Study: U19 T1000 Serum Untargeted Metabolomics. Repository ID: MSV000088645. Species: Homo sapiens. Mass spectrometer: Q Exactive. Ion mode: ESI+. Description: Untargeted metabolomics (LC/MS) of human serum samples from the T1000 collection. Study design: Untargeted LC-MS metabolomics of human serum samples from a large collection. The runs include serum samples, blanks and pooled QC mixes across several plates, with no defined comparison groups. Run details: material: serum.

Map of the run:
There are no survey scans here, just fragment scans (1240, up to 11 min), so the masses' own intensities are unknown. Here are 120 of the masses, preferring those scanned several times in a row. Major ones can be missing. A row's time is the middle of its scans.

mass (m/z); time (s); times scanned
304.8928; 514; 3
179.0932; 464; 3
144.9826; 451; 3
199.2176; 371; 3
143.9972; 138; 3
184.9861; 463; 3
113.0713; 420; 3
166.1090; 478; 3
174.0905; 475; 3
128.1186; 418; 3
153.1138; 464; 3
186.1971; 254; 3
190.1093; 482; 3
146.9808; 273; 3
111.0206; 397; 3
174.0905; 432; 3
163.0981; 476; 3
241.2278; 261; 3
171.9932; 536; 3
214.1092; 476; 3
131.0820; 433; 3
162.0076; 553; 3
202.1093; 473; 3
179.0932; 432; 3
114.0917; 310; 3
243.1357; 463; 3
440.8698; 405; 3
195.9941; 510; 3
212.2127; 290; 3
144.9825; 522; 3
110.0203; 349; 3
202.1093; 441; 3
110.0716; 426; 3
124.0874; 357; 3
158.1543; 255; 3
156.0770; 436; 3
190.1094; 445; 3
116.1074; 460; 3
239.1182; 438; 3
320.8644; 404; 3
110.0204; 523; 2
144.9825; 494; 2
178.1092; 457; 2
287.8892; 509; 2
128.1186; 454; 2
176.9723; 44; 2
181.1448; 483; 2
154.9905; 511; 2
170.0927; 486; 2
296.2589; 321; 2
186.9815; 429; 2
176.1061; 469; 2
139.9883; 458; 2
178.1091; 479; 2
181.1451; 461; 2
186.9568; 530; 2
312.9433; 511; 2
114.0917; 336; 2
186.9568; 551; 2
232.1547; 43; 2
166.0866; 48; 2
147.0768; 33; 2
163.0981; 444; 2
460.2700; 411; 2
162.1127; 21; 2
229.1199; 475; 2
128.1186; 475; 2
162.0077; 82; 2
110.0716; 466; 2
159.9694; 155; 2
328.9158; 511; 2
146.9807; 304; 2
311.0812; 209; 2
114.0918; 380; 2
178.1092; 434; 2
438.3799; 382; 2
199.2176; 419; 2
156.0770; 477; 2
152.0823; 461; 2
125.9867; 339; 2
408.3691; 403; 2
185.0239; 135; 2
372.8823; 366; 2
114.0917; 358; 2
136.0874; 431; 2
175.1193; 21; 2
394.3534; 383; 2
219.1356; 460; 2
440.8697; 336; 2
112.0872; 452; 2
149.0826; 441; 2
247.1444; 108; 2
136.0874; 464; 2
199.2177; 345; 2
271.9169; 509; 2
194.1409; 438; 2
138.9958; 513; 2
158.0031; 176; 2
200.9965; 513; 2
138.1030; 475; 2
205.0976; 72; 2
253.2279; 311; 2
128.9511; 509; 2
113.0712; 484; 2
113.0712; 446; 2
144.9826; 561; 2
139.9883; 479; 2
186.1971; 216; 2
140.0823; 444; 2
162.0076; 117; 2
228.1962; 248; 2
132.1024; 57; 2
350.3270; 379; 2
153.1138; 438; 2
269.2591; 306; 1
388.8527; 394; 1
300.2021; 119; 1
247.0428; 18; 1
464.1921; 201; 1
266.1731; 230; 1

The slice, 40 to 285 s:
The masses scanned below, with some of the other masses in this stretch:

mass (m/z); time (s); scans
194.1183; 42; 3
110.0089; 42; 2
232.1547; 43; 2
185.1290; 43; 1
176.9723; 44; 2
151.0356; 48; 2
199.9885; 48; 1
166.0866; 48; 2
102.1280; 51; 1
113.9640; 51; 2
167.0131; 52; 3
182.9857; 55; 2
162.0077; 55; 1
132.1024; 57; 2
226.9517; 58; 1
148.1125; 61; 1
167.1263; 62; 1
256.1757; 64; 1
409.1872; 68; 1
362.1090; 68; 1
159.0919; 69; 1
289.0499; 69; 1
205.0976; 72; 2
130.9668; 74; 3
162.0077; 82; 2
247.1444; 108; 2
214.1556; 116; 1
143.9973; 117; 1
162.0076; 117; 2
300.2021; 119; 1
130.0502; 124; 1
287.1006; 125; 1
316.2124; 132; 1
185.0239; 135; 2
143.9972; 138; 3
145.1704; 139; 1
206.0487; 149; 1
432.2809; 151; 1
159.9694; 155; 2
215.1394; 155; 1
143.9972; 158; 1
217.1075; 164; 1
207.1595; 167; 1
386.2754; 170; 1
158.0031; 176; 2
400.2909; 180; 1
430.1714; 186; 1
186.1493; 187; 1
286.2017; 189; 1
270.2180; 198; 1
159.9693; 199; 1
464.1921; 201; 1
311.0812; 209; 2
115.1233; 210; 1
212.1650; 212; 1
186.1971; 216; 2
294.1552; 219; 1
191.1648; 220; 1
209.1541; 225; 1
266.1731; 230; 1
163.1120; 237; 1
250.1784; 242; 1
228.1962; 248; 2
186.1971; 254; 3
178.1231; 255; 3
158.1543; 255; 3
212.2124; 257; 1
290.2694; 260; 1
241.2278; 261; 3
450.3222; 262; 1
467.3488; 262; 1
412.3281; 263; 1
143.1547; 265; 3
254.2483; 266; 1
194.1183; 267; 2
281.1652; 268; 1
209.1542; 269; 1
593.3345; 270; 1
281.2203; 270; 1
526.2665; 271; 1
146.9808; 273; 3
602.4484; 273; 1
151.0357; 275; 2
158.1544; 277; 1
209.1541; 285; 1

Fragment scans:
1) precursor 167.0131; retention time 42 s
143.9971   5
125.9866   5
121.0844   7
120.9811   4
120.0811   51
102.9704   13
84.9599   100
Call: Probably not a sample metabolite as such: calcium adduct ion, CaC5H7N2O2+. (p = 0.86)

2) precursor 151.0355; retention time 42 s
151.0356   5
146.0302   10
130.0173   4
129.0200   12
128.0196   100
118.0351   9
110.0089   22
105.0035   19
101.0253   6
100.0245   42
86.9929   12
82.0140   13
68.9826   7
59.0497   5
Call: Probably not a sample metabolite as such: magnesium adduct ion, MgC5H7N2O2+. (p = 0.79)

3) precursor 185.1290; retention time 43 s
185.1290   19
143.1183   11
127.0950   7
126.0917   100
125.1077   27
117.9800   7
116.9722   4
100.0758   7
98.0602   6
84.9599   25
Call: [M+H]+ of C9H16N2O2; best candidate, uncertain: N-[3-(2-oxopyrrolidin-1-yl)propyl]acetamide, CC(=O)NCCCN1CCCC1=O. (p = 0.51).
Peaks:
  98.0602 C5H8NO+ (C4H9NO lost)
  100.0758 C5H10NO+ (C4H7NO lost)
  125.1077 C7H13N2+ (C2H4O2 lost)
  126.0917 C7H12NO+ (C2H5NO lost)
  143.1183 C7H15N2O+ (C2H2O lost)
  185.1290 C9H17N2O2+ precursor
Structure candidates for C9H16N2O2 [M+H]+, most likely first:
  N-[3-(2-oxopyrrolidin-1-yl)propyl]acetamide, CC(=O)NCCCN1CCCC1=O, p=0.51
  other, p=0.49

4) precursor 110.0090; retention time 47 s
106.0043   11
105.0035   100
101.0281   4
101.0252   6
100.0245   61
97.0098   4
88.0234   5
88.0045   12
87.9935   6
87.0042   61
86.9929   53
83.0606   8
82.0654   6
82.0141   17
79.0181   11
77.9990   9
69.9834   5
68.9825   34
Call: Probably not a sample metabolite as such: magnesium adduct ion, MgC3H4NO2+. (p = 0.96)

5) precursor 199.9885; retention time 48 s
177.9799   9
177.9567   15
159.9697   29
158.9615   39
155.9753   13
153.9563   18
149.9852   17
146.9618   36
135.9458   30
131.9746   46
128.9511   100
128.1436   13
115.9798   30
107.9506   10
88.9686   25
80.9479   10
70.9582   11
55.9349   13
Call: Likely inorganic or metal-containing ion. (p = 0.80)

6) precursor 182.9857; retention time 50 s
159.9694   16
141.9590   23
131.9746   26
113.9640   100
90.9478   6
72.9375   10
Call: Likely inorganic or metal-containing ion. (p = 0.80)

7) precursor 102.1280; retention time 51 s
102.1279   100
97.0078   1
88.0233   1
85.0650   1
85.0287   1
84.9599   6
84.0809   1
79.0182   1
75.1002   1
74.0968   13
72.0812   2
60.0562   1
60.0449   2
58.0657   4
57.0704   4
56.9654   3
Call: C6H16N+; most likely C6H15N as [M+H]+. No structure assigned. (p = 0.85). Class: Organonitrogen compounds.
Peaks:
  57.0704 C4H9+ (C2H7N lost)
  58.0657 C3H8N+ (C3H8 lost)
  72.0812 C4H10N+ (C2H6 lost)
  74.0968 C4H12N+ (C2H4 lost)
  102.1279 C6H16N+ precursor
Structure candidates for C6H15N [M+H]+, most likely first:
  Triethylamine, CCN(CC)CC, p=0.62
  other, p=0.38

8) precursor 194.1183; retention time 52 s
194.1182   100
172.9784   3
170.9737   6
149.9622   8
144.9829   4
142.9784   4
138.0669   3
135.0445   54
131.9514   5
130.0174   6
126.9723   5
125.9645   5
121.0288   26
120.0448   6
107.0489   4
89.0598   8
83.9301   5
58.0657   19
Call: Ion formula probably C11H16NO2+. (p = 0.64).
Peaks:
  58.0657 C3H8N+
  107.0489 C7H7O+ (C4H9NO lost)
  120.0448 C7H6NO+ (C4H10O lost)
  121.0288 C7H5O2+ (C4H11N lost)
  135.0445 C8H7O2+ (C3H9N lost)
  194.1182 C11H16NO2+ precursor
Structure candidates for C11H15NO2 [M+H]+, most likely first:
  3-(dimethylamino)-1-(4-hydroxyphenyl)propan-1-one, CN(C)CCC(=O)c1ccc(O)cc1, p=0.07
  3,4-Methylenedioxy-N-methylamphetamine (MDMA), CNC(C)Cc1ccc2c(c1)OCO2, p=0.05
  other, p=0.88

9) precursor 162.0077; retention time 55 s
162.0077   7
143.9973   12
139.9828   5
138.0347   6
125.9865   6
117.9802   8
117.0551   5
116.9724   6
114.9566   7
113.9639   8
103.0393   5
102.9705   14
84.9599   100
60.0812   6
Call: Likely inorganic or metal-containing ion. (p = 0.80)

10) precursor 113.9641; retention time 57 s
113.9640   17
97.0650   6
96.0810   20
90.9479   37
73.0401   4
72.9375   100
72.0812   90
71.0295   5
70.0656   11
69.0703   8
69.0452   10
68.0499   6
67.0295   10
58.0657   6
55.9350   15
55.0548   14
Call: Probably not a sample metabolite as such: iron adduct ion, FeC2H4NO+. This scan alone may not settle the call. (p = 0.95)

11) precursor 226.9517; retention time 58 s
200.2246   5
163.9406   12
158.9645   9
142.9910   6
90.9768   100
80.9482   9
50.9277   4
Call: Likely salt cluster ion. (p = 0.80)

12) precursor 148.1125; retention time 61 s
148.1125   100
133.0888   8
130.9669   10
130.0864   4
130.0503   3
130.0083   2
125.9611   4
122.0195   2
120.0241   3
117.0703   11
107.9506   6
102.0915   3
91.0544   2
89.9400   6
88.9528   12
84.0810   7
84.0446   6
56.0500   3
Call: Ion formula C10H14N+; adduct and structure open.

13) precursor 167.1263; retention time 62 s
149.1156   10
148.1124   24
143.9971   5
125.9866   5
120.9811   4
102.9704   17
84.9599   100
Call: Ion formula C10H16NO+; adduct and structure open. The selected precursor is its M+1 isotope peak.

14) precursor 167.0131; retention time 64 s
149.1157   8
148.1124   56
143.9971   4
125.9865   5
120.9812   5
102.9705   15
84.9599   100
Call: Probably not a sample metabolite as such: calcium adduct ion, CaC5H7N2O2+. (p = 0.77)

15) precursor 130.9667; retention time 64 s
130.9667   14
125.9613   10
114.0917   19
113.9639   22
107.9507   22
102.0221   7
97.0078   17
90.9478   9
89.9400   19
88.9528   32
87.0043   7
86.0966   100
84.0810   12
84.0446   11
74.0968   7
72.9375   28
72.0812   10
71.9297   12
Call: Probably not a sample metabolite as such: iron adduct ion, FeC2H5NO2+. (p = 0.97)

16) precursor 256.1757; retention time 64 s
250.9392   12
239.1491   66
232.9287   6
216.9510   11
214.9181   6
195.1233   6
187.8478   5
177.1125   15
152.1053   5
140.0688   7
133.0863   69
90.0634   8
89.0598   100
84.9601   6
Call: Likely pentaethylene glycol, OCCOCCOCCOCCOCCO (C10H22O6, [M+NH4]+). (p = 0.89). Class: Organooxygen compounds.
Peaks:
  89.0598 C4H9O2+
  133.0863 C6H13O3+
  177.1125 C8H17O4+
  195.1233 C8H19O5+ (C2H7NO lost)
  239.1491 C10H23O6+ (NH3 lost)
Structure candidates for C10H22O6 [M+NH4]+, most likely first:
  pentaethylene glycol, OCCOCCOCCOCCOCCO, p=0.89
  other, p=0.11

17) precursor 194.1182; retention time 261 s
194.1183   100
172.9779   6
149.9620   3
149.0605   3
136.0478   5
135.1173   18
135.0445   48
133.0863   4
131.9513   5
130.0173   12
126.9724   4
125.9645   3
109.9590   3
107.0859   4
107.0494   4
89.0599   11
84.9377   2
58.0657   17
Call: Ion formula probably C11H16NO2+. (p = 0.62).
Peaks:
  58.0657 C3H8N+
  107.0494 C7H7O+ (C4H9NO lost)
  107.0859 C8H11+ (C3H5NO2 lost)
  135.0445 C8H7O2+ (C3H9N lost)
  135.1173 C10H15+ (CHNO2 lost)
  149.0605 C9H9O2+ (C2H7N lost)
  194.1183 C11H16NO2+ precursor
Structure candidates, most likely first:
  (3-carboxyphenyl)methyl-trimethylazanium, C[N+](C)(C)Cc1cccc(C(=O)O)c1 as [M]+, p=0.34
  (4-carboxyphenyl)methyl-trimethylazanium, C[N+](C)(C)Cc1ccc(C(=O)O)cc1 as [M]+, p=0.12
  1,3-Benzodioxolylbutanamine, CCC(N)Cc1ccc2c(c1)OCO2 as [M+H]+, p=0.05
  other, p=0.49

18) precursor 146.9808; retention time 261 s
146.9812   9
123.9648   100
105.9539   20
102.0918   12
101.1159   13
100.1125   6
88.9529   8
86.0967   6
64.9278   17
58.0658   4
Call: Likely inorganic or metal-containing ion. (p = 0.80)

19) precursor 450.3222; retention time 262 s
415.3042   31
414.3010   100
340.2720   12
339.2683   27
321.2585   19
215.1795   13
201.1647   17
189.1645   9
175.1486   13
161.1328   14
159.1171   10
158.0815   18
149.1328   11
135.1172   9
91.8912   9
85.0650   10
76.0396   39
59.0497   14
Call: [M+H]+ of C26H43NO5: Glycoursodeoxycholic acid, CC(CCC(=O)NCC(=O)O)C1CCC2C3C(O)CC4CC(O)CCC4(C)C3CCC12C, or an isomer much like it. (p = 0.98). Class: Steroids and steroid derivatives.
Peaks:
  59.0497 C3H7O+
  76.0396 C2H6NO2+
  85.0650 C5H9O+
  135.1172 C10H15+
  149.1328 C11H17+
  158.0815 C7H12NO3+
  159.1171 C12H15+
  161.1328 C12H17+
  175.1486 C13H19+
  189.1645 C14H21+
  201.1647 C15H21+
  215.1795 C16H23+
  321.2585 C24H33+
  339.2683 C24H35O+
  414.3010 C26H40NO3+ (2 H2O lost)
Structure candidates for C26H43NO5 [M+H]+, most likely first:
  Glycoursodeoxycholic acid, CC(CCC(=O)NCC(=O)O)C1CCC2C3C(O)CC4CC(O)CCC4(C)C3CCC12C, p=0.39
  glycodeoxycholic acid, CC(CCC(=O)NCC(=O)O)C1CCC2C3CCC4CC(O)CCC4(C)C3CC(O)C12C, p=0.06
  Glycohyodeoxycholic acid, CC(CCC(=O)NCC(=O)O)C1CCC2C3CC(O)C4CC(O)CCC4(C)C3CCC12C, p=0.05
  other, p=0.50

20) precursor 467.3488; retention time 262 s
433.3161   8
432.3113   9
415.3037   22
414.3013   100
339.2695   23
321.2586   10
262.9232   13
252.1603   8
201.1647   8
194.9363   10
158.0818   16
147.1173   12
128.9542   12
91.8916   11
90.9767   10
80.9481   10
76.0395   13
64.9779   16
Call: Comes out with scan 19, and together they fit one molecule, C26H43NO5, as [M+H]+ there and [M+NH4]+ here. Likely Glycoursodeoxycholic acid, CC(CCC(=O)NCC(=O)O)C1CCC2C3C(O)CC4CC(O)CCC4(C)C3CCC12C or a close isomer (C26H43NO5, [M+NH4]+). (p = 0.81). Class: Steroids and steroid derivatives.
Peaks:
  76.0395 C2H6NO2+
  147.1173 C11H15+
  158.0818 C7H12NO3+
  201.1647 C15H21+
  252.1603 C14H22NO3+
  321.2586 C24H33+
  339.2695 C24H35O+
  414.3013 C26H40NO3+ (2 H2O + NH3 lost)
  432.3113 C26H42NO4+ (H2O + NH3 lost)

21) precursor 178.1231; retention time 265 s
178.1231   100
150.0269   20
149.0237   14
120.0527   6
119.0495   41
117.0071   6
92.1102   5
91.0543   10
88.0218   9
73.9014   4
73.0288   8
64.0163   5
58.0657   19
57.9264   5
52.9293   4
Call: Ion formula probably C11H16NO+.

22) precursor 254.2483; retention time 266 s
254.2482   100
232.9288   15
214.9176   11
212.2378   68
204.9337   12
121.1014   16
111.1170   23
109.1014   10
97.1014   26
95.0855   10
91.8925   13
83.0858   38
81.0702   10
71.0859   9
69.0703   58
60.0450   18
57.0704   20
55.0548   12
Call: C16H32NO+; most likely C16H31NO as [M+H]+. No structure assigned. (p = 0.87).
Peaks:
  55.0548 C4H7+
  57.0704 C4H9+
  60.0450 C2H6NO+
  69.0703 C5H9+
  71.0859 C5H11+
  81.0702 C6H9+
  83.0858 C6H11+
  95.0855 C7H11+
  97.1014 C7H13+
  109.1014 C8H13+
  111.1170 C8H15+
  121.1014 C9H13+
  212.2378 C14H30N+ (C2H2O lost)
  254.2482 C16H32NO+ precursor
Structure candidates for C16H31NO [M+H]+, most likely first:
  N-[(E)-tetradec-2-enyl]acetamide, CCCCCCCCCCCC=CCNC(C)=O, p=0.22
  other, p=0.78

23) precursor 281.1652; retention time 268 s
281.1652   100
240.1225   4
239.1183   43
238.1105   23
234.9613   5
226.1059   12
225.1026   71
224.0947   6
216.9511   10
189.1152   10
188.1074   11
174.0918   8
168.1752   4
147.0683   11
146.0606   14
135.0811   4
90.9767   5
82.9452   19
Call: Ion formula probably C18H21N2O+. (p = 0.73).
Peaks:
  135.0811 C9H11O+
  146.0606 C9H8NO+
  147.0683 C9H9NO+•
  174.0918 C11H12NO+
  188.1074 C12H14NO+ (C6H7N lost)
  189.1152 C12H15NO+•
  225.1026 C14H13N2O+ (C4H8 lost)
  238.1105 C15H14N2O+•
  239.1183 C15H15N2O+ (C3H6 lost)
  281.1652 C18H21N2O+ precursor

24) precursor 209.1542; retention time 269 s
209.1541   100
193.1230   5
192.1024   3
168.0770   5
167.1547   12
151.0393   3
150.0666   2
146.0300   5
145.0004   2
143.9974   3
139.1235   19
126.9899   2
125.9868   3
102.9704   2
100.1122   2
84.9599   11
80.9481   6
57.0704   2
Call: Ion formula probably C13H21O2+. Another ion of the same compound would help confirm this.

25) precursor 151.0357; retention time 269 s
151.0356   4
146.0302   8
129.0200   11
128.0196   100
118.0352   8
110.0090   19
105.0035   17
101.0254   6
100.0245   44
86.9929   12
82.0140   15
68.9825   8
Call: Probably not a sample metabolite as such: magnesium adduct ion, MgC5H7N2O2+. (p = 0.79)

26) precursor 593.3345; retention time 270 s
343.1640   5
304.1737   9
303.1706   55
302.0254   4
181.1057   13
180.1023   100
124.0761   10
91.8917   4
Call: [M+H]+ of C33H44N4O6; best candidate, uncertain: Urobilinogen, CCC1=C(C)C(Cc2[nH]c(Cc3[nH]c(CC4NC(=O)C(C)=C4CC)c(C)c3CCC(=O)O)c(CCC(=O)O)c2C)NC1=O. (p = 0.62). Class: Tetrapyrroles and derivatives.
Peaks:
  124.0761 C7H10NO+
  180.1023 C10H14NO2+
  303.1706 C17H23N2O3+
Structure candidates for C33H44N4O6 [M+H]+, most likely first:
  Urobilinogen, CCC1=C(C)C(Cc2[nH]c(Cc3[nH]c(CC4NC(=O)C(C)=C4CC)c(C)c3CCC(=O)O)c(CCC(=O)O)c2C)NC1=O, p=0.62
  CCC1=C(C)C(Cc2[nH]c(Cc3[nH]c(CC4NC(=O)C(CC)=C4C)c(C)c3CCC(=O)O)c(CCC(=O)O)c2C)NC1=O, p=0.06
  other, p=0.32

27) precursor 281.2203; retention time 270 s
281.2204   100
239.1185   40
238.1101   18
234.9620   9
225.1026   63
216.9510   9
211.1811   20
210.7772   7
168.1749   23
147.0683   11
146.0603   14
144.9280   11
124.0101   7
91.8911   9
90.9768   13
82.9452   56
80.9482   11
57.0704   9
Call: Ion formula C14H30N2NaO2+; adduct and structure open. Another ion of the same compound would help confirm this.

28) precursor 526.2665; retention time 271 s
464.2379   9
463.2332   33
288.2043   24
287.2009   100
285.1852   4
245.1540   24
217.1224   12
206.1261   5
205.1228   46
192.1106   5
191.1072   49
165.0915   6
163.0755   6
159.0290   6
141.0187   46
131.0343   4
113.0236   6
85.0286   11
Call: C26H40NO10+; most likely C26H36O10 as [M+NH4]+. No structure assigned. (p = 0.88). Class: Prenol lipids.
Peaks:
  85.0286 C4H5O2+
  113.0236 C5H5O3+
  131.0343 C5H7O4+
  141.0187 C6H5O4+
  159.0290 C6H7O5+
  163.0755 C10H11O2+
  165.0915 C10H13O2+
  191.1072 C12H15O2+
  205.1228 C13H17O2+
  217.1224 C14H17O2+
  245.1540 C16H21O2+
  285.1852 C19H25O2+
  287.2009 C19H27O2+
  463.2332 C25H35O8+ (CH5NO2 lost)

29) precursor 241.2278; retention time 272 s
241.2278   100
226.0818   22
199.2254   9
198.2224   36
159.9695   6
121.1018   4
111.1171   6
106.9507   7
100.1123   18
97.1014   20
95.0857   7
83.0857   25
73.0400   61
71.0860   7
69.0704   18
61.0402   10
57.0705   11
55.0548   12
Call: C14H29N2O+; most likely C14H28N2O as [M+H]+. No structure assigned. (p = 0.88).
Peaks:
  55.0548 C4H7+
  57.0705 C4H9+
  69.0704 C5H9+
  71.0860 C5H11+
  73.0400 C2H5N2O+
  83.0857 C6H11+
  95.0857 C7H11+
  97.1014 C7H13+
  100.1123 C6H14N+
  111.1171 C8H15+
  121.1018 C9H13+
  198.2224 C13H28N+ (HNCO lost)
  241.2278 C14H29N2O+ precursor
Structure candidates for C14H28N2O [M+H]+, most likely first:
  5,5-dipentyl-1,3-diazinan-2-one, CCCCCC1(CCCCC)CNC(=O)NC1, p=0.08
  4-undecylimidazolidin-2-one, CCCCCCCCCCCC1CNC(=O)N1, p=0.08
  other, p=0.84

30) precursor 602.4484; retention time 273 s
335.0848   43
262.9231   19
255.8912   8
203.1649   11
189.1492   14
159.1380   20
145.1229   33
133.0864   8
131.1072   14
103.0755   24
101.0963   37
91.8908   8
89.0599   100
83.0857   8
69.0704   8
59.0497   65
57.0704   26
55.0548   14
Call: Tentatively CCCCCOCCOCCOCCOCCOCCOCCOCCOCCOCCOCCOCCCC or a related isomer (C29H60O11, [M+NH4]+). (p = 0.51). Class: Organooxygen compounds.
Peaks:
  55.0548 C4H7+
  57.0704 C4H9+
  59.0497 C3H7O+
  69.0704 C5H9+
  83.0857 C6H11+
  89.0599 C4H9O2+
  101.0963 C6H13O+
  103.0755 C5H11O2+
  131.1072 C7H15O2+
  133.0864 C6H13O3+
  145.1229 C8H17O2+
  159.1380 C9H19O2+
  189.1492 C10H21O3+
  203.1649 C11H23O3+

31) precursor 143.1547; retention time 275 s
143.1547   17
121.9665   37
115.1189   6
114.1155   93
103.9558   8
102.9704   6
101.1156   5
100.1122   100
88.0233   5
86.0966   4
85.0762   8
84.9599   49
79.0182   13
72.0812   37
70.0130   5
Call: C8H19N2+; most likely C8H18N2 as [M+H]+. No structure assigned. (p = 0.74).
Peaks:
  72.0812 C4H10N+ (C4H9N lost)
  85.0762 C4H9N2+ (C4H10 lost)
  86.0966 C5H12N+ (C3H7N lost)
  100.1122 C6H14N+ (C2H5N lost)
  143.1547 C8H19N2+ precursor

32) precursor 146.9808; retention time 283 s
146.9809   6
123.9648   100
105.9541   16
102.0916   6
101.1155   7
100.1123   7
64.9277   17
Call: Likely inorganic or metal-containing ion. (p = 0.80)

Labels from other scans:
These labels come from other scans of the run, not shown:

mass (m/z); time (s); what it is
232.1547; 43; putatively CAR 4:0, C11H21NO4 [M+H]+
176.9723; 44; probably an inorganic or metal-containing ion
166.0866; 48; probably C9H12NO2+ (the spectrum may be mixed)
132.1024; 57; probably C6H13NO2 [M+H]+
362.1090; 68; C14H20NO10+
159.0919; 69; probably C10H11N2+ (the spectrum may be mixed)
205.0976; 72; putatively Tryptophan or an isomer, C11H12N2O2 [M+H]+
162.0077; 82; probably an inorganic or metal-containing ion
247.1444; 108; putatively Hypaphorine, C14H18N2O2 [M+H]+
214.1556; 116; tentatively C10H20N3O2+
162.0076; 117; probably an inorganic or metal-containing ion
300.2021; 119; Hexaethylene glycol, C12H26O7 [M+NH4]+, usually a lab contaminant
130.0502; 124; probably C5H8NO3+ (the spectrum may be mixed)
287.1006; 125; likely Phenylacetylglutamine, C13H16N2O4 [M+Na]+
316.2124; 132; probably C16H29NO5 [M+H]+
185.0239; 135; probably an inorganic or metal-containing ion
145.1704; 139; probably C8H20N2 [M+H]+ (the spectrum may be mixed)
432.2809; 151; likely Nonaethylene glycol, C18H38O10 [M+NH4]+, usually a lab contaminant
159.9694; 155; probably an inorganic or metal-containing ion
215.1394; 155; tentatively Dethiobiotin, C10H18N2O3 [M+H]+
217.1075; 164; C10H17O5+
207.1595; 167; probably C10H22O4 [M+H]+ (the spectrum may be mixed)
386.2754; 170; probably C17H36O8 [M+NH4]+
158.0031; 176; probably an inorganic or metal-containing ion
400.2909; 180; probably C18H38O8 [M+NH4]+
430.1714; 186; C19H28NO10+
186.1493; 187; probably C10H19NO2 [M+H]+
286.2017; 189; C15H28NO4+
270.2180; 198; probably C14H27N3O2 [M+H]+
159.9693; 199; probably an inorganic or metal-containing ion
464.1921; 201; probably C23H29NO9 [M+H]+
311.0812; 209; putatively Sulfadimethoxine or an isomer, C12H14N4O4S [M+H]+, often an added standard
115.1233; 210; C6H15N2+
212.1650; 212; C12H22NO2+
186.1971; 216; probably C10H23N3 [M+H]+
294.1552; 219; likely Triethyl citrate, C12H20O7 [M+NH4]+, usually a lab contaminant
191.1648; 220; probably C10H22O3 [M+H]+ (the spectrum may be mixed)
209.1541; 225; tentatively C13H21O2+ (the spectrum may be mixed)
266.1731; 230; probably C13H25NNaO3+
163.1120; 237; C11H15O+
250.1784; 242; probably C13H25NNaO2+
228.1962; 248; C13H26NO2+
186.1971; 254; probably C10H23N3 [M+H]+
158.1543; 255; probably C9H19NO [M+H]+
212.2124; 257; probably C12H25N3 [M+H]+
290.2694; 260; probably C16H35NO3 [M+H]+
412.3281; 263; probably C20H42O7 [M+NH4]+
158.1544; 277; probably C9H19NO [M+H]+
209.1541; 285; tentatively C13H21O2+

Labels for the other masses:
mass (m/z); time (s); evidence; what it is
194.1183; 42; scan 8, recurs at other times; tentatively C11H16NO2+ (perhaps background, or a peak's tail)
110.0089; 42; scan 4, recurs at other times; probably a magnesium adduct ion (perhaps background, or a peak's tail)
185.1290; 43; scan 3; tentatively N-[3-(2-oxopyrrolidin-1-yl)propyl]acetamide, C9H16N2O2 [M+H]+
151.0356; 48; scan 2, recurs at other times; probably a magnesium adduct ion (perhaps background, or a peak's tail)
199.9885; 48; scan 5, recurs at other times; probably an inorganic or metal-containing ion (perhaps background, or a peak's tail)
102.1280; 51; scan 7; probably C6H15N [M+H]+
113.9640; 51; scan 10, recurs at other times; probably an iron adduct ion (perhaps background, or a peak's tail)
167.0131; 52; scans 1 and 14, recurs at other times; probably a calcium adduct ion (perhaps background, or a peak's tail)
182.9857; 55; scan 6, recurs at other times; probably an inorganic or metal-containing ion (perhaps background, or a peak's tail)
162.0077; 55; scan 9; probably an inorganic or metal-containing ion
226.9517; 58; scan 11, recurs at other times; probably a salt cluster ion (perhaps background, or a peak's tail)
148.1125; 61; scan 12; probably C10H14N+
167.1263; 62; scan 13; perhaps an isotope peak of C10H16NO+
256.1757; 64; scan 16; likely pentaethylene glycol, C10H22O6 [M+NH4]+, usually a lab contaminant
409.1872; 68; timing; probably [2M+H]+ of the molecule that gives 205.0976 (putatively Tryptophan or an isomer)
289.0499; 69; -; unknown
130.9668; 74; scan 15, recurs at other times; probably an iron adduct ion (perhaps background, or a peak's tail)
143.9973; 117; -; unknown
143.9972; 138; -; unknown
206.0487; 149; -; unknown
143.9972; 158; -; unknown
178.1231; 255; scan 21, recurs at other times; tentatively C11H16NO+ (perhaps background, or a peak's tail)
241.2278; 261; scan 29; probably C14H28N2O [M+H]+
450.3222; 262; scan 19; Glycoursodeoxycholic acid or an isomer, C26H43NO5 [M+H]+
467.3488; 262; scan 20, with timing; probably [M+NH4]+ of the molecule that gives 450.3222 (Glycoursodeoxycholic acid or an isomer)
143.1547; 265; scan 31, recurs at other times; probably C8H18N2 [M+H]+ (perhaps background, or a peak's tail)
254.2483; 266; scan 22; probably C16H31NO [M+H]+
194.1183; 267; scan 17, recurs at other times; tentatively C11H16NO2+ (perhaps background, or a peak's tail)
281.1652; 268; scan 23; tentatively C18H21N2O+
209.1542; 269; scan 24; tentatively C13H21O2+
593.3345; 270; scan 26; tentatively Urobilinogen, C33H44N4O6 [M+H]+
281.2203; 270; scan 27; probably C14H30N2NaO2+
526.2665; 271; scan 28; probably C26H36O10 [M+NH4]+
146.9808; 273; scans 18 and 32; probably an inorganic or metal-containing ion
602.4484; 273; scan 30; tentatively CCCCCOCCOCCOCCOCCOCCOCCOCCOCCOCCOCCOCCCC or an isomer, C29H60O11 [M+NH4]+, usually a lab contaminant
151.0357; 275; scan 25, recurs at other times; probably a magnesium adduct ion (perhaps background, or a peak's tail)

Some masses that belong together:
- At 72 s, 2 masses probably come from one molecule, putatively Tryptophan or an isomer (C11H12N2O2): 205.0976 [M+H]+ and 409.1872 [2M+H]+.
- At 262 s, 2 masses probably come from one molecule, Glycoursodeoxycholic acid or an isomer (C26H43NO5): 450.3222 [M+H]+ and 467.3488 [M+NH4]+.